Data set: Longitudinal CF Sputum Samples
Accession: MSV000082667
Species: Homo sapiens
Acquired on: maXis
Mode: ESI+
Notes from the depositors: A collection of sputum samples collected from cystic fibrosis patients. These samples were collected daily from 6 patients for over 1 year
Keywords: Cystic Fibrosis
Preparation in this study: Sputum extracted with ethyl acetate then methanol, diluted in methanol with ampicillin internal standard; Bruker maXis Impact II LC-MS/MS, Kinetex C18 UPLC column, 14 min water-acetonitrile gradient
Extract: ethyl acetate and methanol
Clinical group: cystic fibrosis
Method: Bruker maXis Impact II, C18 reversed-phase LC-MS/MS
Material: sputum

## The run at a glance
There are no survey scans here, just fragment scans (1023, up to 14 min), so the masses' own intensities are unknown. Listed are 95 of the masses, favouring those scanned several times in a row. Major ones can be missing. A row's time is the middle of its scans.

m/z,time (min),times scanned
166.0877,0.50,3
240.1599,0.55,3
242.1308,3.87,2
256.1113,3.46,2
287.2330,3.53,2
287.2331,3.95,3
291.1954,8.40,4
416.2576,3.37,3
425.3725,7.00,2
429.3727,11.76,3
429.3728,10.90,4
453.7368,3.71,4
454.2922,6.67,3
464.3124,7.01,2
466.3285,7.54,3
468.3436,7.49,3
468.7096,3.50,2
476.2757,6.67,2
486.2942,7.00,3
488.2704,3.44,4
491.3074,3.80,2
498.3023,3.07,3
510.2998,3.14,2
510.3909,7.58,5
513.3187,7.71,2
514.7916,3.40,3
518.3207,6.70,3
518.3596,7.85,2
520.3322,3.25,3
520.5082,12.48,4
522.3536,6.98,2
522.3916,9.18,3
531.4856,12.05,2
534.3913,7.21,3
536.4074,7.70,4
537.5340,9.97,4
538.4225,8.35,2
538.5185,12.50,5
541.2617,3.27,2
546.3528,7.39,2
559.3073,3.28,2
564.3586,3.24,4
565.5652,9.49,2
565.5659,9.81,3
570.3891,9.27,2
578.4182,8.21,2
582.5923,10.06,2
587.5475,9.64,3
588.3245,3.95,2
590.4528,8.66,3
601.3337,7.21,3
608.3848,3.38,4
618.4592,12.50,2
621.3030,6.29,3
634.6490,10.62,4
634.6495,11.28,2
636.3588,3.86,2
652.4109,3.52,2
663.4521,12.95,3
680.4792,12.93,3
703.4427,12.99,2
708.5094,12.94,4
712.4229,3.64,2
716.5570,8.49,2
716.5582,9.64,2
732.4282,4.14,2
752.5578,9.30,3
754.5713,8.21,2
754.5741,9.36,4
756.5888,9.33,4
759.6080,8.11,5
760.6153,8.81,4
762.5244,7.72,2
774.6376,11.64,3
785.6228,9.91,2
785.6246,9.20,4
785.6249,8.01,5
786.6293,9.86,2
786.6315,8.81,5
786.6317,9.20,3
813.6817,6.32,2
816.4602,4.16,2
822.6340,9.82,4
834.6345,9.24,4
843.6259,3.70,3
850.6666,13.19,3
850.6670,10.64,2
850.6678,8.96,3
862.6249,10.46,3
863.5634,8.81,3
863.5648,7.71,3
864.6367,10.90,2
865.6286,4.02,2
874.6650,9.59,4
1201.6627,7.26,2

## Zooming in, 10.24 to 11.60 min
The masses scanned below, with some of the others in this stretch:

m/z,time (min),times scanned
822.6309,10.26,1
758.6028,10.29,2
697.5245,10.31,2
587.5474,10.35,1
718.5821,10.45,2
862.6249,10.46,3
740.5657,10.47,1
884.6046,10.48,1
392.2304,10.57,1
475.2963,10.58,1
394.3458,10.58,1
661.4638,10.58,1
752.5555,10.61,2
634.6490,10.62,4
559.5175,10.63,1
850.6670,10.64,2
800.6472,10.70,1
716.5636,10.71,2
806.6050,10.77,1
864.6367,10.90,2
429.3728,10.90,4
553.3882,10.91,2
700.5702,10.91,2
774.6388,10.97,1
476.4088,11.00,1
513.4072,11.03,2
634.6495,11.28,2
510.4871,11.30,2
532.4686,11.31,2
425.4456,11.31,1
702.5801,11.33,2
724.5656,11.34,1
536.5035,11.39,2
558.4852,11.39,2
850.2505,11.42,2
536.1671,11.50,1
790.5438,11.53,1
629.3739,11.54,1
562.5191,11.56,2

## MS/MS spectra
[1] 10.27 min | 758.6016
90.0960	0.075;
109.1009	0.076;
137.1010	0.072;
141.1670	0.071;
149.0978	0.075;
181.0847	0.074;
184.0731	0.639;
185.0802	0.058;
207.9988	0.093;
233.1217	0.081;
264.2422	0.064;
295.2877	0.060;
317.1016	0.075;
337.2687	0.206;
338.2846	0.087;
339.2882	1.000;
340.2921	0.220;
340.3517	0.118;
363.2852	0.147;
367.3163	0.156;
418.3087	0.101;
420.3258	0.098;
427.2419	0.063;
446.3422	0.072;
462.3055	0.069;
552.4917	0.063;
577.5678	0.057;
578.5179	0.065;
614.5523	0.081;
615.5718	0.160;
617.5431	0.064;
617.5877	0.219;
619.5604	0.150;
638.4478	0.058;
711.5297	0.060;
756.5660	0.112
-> Best ion formula, uncertain: C43H85NO7P+. Likely class: Glycerophospholipids.
Fragment ions: 109.1009 C8H13+; 149.0978 C10H13O+; 418.3087 C22H45NO4P+; 420.3258 C22H47NO4P+; 446.3422 C24H49NO4P+; 578.5179 C36H68NO4+; 614.5523 C40H72NO3+; 615.5718 C41H75O3+; 617.5877 C41H77O3+

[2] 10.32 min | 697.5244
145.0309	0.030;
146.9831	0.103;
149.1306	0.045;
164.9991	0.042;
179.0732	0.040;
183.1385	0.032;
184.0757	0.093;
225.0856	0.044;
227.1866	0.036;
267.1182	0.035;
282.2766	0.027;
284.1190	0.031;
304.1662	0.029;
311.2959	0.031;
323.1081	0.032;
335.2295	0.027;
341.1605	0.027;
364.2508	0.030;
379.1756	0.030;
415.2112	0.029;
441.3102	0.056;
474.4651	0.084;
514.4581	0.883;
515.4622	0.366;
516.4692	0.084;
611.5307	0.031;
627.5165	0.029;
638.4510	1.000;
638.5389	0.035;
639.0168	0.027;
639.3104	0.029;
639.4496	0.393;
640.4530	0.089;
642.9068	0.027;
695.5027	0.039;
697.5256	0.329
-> The ion is C37H75N2NaO6P+.
Fragment ions: 146.9831 C2H5NaO4P+; 184.0757 C12H10NO+; 474.4651 C30H61NNaO+; 639.4496 C33H65N2NaO6P+; 697.5256 precursor

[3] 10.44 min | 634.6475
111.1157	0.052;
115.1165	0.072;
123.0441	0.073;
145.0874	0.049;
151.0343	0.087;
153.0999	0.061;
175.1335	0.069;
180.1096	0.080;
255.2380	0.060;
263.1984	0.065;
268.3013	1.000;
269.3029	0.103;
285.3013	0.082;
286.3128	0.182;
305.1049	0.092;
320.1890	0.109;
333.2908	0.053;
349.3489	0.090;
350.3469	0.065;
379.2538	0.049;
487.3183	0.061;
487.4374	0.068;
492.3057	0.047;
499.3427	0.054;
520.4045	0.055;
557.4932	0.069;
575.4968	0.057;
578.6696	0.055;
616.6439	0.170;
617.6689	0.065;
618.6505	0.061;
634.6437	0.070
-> C42H84NO2+; most likely C42H83NO2 as [M+H]+. No structure assigned.
Fragment ions: 268.3013 C18H38N+; 286.3128 C18H40NO+; 349.3489 C24H45O+; 616.6439 C42H82NO+

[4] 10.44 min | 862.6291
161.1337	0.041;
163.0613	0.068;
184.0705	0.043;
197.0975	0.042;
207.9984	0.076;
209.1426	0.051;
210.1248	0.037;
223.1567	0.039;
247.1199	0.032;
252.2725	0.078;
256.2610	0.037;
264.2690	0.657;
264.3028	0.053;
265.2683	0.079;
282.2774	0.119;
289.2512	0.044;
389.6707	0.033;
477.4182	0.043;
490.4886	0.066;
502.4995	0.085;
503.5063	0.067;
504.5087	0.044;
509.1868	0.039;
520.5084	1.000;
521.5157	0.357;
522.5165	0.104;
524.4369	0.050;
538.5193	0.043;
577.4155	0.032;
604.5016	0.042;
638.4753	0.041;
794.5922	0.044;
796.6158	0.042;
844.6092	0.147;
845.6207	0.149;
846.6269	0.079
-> Probably Hex2Cer 34:1;O2, C46H87NO13, as [M+H]+. This scan alone may not settle the call.
Fragment ions: 161.1337 C12H17+; 163.0613 C6H11O5+; 197.0975 C14H13O+; 264.2690 C18H34N+; 477.4182 C27H57O6+; 502.4995 C34H64NO+; 520.5084 C34H66NO2+; 538.5193 C34H68NO3+; 796.6158 C42H86NO12+

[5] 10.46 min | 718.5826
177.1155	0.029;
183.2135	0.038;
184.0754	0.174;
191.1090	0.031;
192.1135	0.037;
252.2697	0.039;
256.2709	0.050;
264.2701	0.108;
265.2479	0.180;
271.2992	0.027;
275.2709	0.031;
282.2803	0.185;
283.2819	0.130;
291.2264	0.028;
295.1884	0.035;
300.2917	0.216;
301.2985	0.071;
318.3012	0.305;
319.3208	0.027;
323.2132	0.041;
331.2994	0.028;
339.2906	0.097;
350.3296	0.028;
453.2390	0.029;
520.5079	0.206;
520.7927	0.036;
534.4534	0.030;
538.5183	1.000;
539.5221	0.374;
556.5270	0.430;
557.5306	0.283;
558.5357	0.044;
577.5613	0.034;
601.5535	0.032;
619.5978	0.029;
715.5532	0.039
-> The ion is C40H80NO9+. Likely class: Fatty Acyls.
Fragment ions: 264.2701 C18H34N+; 282.2803 C18H36NO+; 300.2917 C18H38NO2+; 318.3012 C18H40NO3+; 339.2906 C21H39O3+; 556.5270 C38H68O2+•; 557.5306 C38H69O2+

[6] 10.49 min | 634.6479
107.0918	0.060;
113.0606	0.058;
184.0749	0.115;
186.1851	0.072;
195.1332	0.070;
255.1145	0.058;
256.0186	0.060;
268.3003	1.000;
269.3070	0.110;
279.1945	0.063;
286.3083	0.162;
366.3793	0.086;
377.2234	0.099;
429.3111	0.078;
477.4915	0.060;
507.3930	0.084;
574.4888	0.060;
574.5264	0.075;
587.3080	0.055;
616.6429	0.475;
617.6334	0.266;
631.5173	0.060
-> C42H84NO2+; most likely C42H83NO2 as [M+H]+. No structure assigned. This scan alone may not settle the call.
Fragment ions: 113.0606 C6H9O2+; 186.1851 C11H24NO+; 268.3003 C18H38N+; 616.6429 C42H82NO+

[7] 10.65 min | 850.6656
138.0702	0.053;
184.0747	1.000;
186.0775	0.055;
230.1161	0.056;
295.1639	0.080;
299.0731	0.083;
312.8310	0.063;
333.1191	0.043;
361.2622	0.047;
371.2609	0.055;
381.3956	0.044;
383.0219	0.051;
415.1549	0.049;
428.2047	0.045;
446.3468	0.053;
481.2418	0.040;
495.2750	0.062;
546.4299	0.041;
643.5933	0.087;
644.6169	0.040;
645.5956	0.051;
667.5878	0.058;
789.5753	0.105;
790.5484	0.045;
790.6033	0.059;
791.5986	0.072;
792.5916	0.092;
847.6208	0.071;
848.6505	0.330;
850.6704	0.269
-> Probably PC O-42:5, C50H92NO7P, as [M+H]+.
Fragment ions: 184.0747 C5H15NO4P+; 230.1161 C7H21NO5P+; 371.2609 C24H35O3+; 546.4299 C30H61NO5P+; 644.6169 C39H83NO3P+; 645.5956 C39H82O4P+; 791.5986 C47H84O7P+; 792.5916 C46H83NO7P+; 850.6704 precursor

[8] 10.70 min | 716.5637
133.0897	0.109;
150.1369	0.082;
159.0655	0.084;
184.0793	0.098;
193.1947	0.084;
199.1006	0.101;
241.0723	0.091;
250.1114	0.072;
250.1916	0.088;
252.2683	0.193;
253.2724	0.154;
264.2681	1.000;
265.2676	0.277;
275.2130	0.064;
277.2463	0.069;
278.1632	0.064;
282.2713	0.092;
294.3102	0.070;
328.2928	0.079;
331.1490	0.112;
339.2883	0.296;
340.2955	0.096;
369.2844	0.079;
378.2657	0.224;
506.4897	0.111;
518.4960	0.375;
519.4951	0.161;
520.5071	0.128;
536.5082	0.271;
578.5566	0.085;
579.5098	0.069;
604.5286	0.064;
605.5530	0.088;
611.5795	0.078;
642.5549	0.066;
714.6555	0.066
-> The ion is C40H78NO9+.

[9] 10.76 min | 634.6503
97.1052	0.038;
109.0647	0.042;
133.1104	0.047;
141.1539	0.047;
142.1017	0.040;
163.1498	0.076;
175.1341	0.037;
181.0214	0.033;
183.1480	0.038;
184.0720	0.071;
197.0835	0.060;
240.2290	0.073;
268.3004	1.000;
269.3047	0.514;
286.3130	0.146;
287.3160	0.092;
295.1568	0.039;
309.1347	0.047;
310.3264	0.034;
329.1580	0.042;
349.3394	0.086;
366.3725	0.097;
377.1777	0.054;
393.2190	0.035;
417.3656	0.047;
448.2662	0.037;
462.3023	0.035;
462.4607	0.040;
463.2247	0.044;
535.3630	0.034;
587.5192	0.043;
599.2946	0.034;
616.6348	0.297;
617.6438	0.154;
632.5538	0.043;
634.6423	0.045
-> The ion is C42H84NO2+. This scan alone may not settle the call.
Fragment ions: 109.0647 C7H9O+; 163.1498 C12H19+; 268.3004 C18H38N+; 286.3130 C18H40NO+

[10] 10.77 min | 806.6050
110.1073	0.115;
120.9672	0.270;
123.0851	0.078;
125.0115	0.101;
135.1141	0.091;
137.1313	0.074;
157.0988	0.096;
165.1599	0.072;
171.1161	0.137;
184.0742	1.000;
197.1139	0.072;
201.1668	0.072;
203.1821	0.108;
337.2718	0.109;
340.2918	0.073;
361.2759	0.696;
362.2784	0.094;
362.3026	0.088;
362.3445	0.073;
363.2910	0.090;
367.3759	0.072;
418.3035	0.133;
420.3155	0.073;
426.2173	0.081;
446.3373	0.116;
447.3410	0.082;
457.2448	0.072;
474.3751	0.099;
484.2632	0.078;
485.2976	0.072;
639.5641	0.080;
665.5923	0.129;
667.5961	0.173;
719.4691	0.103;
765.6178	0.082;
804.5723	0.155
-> Best ion formula, uncertain: C47H85NO7P+. Likely class: Glycerophospholipids.
Fragment ions: 125.0115 C5H3NO3+•; 184.0742 C5H15NO4P+; 361.2759 C23H37O3+; 362.3445 C24H44NO+; 363.2910 C23H39O3+; 474.3751 C26H53NO4P+; 665.5923 C45H77O3+

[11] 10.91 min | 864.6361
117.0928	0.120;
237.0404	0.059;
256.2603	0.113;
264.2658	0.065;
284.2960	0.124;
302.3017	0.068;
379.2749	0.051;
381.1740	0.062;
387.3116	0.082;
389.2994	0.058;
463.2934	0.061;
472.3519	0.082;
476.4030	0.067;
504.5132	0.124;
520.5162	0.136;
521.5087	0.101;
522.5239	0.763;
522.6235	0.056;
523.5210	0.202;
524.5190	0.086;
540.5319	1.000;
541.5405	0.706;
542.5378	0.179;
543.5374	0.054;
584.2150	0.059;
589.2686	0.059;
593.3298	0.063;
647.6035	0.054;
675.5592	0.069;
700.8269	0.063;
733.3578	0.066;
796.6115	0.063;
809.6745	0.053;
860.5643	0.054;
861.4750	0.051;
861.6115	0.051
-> Best ion formula, uncertain: C46H90NO13+. This scan alone may not settle the call.

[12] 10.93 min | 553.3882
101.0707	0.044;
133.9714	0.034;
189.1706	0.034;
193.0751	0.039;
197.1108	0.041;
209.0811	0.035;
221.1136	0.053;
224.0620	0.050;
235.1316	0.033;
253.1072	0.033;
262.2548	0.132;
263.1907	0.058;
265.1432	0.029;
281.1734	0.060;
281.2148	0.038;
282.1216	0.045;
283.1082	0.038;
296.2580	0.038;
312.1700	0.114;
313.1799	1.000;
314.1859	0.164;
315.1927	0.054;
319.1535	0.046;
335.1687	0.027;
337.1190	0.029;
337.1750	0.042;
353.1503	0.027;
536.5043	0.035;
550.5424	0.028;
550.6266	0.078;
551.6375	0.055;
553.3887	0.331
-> Best ion formula, uncertain: C30H58NaO5S+. This scan alone may not settle the call.

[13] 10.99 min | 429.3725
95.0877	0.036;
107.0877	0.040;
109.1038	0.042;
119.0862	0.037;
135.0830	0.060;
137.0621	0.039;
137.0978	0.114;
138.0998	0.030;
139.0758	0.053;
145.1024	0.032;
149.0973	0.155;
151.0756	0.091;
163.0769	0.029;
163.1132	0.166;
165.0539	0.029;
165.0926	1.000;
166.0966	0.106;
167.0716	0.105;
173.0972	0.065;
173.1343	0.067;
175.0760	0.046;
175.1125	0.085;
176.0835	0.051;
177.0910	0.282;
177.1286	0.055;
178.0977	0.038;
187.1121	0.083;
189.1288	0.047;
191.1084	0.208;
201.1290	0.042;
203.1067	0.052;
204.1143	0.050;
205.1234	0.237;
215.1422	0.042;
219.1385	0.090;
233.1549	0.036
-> Best ion formula, uncertain: C29H49O2+.
Fragment ions: 137.0978 C9H13O+; 139.0758 C8H11O2+; 149.0973 C10H13O+; 151.0756 C9H11O2+; 163.1132 C11H15O+; 165.0926 C10H13O2+; 173.0972 C12H13O+; 173.1343 C13H17+; 175.0760 C11H11O2+; 175.1125 C12H15O+; 177.0910 C11H13O2+; 177.1286 C12H17O+; 187.1121 C13H15O+; 189.1288 C13H17O+; 191.1084 C12H15O2+; 201.1290 C14H17O+; 203.1067 C13H15O2+; 205.1234 C13H17O2+; 219.1385 C14H19O2+

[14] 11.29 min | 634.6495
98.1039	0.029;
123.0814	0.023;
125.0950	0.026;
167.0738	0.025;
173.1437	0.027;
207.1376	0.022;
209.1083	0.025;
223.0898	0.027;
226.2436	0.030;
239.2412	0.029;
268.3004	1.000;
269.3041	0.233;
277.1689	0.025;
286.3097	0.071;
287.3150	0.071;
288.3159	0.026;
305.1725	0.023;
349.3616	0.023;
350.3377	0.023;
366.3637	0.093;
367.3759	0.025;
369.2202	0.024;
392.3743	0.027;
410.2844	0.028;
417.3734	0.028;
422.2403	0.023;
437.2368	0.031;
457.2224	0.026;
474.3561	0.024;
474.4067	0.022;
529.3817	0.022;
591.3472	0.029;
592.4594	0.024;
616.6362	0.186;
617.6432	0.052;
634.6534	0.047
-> C42H84NO2+; most likely C42H83NO2 as [M+H]+. No structure assigned. This scan alone may not settle the call.
Fragment ions: 268.3004 C18H38N+; 634.6534 precursor

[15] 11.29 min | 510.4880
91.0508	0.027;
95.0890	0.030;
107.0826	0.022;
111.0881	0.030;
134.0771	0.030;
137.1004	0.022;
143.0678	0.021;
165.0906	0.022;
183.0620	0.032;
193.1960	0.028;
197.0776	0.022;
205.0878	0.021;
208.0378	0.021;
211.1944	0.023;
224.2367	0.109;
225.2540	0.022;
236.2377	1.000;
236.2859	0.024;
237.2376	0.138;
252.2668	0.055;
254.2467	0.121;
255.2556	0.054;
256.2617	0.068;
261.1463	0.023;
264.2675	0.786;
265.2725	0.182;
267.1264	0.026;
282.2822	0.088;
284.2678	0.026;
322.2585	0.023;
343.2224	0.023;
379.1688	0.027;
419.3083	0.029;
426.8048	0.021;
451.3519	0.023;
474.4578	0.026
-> The ion is C32H64NO3+. This scan alone may not settle the call.

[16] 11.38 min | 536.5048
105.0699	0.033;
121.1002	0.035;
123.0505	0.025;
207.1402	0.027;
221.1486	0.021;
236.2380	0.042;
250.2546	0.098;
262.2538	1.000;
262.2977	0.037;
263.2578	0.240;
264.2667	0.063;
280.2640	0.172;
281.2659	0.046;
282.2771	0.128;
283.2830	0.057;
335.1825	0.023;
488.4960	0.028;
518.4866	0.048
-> Tentatively the lipid Cer 34:2;O2 (C34H65NO3, [M+H]+). This scan alone may not settle the call.
Fragment ions: 236.2380 C16H30N+; 250.2546 C17H32N+; 262.2538 C18H32N+; 280.2640 C18H34NO+

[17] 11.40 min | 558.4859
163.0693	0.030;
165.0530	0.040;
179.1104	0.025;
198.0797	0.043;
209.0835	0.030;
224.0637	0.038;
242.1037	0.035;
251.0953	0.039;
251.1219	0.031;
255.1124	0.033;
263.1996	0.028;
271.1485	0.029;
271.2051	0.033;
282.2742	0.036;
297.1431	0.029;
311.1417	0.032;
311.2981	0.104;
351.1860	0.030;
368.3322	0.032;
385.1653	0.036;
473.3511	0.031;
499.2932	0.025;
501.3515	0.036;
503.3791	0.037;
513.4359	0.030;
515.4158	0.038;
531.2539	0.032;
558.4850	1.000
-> Comes out with scan 16, and the two masses fit one molecule, C34H65NO3, as [M+H]+ there and [M+Na]+ here. That would make the ion C34H65NNaO3+.

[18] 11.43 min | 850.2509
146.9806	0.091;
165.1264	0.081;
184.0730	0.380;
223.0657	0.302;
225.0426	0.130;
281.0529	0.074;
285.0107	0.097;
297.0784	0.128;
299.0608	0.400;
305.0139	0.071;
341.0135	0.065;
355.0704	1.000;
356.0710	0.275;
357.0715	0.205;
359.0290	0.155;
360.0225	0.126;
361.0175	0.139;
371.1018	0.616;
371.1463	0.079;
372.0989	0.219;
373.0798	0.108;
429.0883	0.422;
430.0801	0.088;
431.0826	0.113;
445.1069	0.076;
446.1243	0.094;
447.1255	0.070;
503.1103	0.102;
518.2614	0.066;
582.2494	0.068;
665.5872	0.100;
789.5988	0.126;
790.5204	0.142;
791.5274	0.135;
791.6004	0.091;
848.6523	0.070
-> Reads as siloxane background ion. This scan alone may not settle the call.

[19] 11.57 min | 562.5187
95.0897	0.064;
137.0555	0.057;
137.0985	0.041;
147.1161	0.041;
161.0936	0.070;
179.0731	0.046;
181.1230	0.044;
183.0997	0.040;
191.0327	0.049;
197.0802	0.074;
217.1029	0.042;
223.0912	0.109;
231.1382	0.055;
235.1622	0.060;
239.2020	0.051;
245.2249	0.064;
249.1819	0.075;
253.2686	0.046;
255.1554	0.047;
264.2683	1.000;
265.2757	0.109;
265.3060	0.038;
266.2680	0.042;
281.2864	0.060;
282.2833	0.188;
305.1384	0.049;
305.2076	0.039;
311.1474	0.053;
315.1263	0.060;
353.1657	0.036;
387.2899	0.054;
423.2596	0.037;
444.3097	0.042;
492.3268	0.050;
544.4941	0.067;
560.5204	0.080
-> Probably Cer 36:3;O2, C36H67NO3, as [M+H]+.
Fragment ions: 181.1230 C11H17O2+; 231.1382 C15H19O2+; 239.2020 C15H27O2+; 264.2683 C18H34N+; 281.2864 C19H37O+

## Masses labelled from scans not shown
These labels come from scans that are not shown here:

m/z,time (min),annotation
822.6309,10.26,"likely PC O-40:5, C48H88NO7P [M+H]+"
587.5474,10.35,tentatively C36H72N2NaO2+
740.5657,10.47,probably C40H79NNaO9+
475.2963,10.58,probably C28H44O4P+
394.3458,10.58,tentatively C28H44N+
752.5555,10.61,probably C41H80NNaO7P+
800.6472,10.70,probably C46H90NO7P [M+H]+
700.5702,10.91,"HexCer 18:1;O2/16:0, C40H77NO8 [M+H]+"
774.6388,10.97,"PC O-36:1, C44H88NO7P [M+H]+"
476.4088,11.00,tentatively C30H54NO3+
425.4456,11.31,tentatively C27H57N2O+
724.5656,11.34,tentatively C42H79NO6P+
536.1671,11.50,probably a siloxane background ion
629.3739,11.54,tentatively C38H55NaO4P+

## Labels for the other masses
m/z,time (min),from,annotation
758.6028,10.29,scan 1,tentatively C43H85NO7P+
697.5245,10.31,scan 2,C37H75N2NaO6P+
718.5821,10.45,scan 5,C40H80NO9+
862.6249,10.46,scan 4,"likely Hex2Cer 34:1;O2, C46H87NO13 [M+H]+"
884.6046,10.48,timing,probably [M+Na]+ of the molecule that gives 862.6249 (likely Hex2Cer 34:1;O2)
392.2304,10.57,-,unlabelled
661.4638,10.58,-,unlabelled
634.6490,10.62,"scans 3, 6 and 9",probably C42H83NO2 [M+H]+
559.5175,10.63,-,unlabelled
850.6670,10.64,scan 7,"likely PC O-42:5, C50H92NO7P [M+H]+"
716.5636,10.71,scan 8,probably C40H78NO9+
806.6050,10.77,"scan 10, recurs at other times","tentatively C47H85NO7P+ (perhaps background, or a peak's tail)"
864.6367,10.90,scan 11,tentatively C46H90NO13+
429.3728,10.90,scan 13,tentatively C29H49O2+
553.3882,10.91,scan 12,tentatively C30H58NaO5S+
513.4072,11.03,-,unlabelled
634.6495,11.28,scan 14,probably C42H83NO2 [M+H]+
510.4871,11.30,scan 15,probably C32H64NO3+
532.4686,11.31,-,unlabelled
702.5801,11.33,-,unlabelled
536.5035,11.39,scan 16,"tentatively Cer 34:2;O2, C34H65NO3 [M+H]+"
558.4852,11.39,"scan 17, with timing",probably [M+Na]+ of the molecule that gives 536.5035 (tentatively Cer 34:2;O2)
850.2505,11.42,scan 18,probably a siloxane background ion
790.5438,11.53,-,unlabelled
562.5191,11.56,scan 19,"likely Cer 36:3;O2, C36H67NO3 [M+H]+"

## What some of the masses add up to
- At 10.46 min, 2 masses probably come from one molecule, likely Hex2Cer 34:1;O2 (C46H87NO13): 862.6249 [M+H]+ and 884.6046 [M+Na]+.
- At 11.39 min, 2 masses probably come from one molecule, tentatively Cer 34:2;O2 (C34H65NO3): 536.5035 [M+H]+ and 558.4852 [M+Na]+.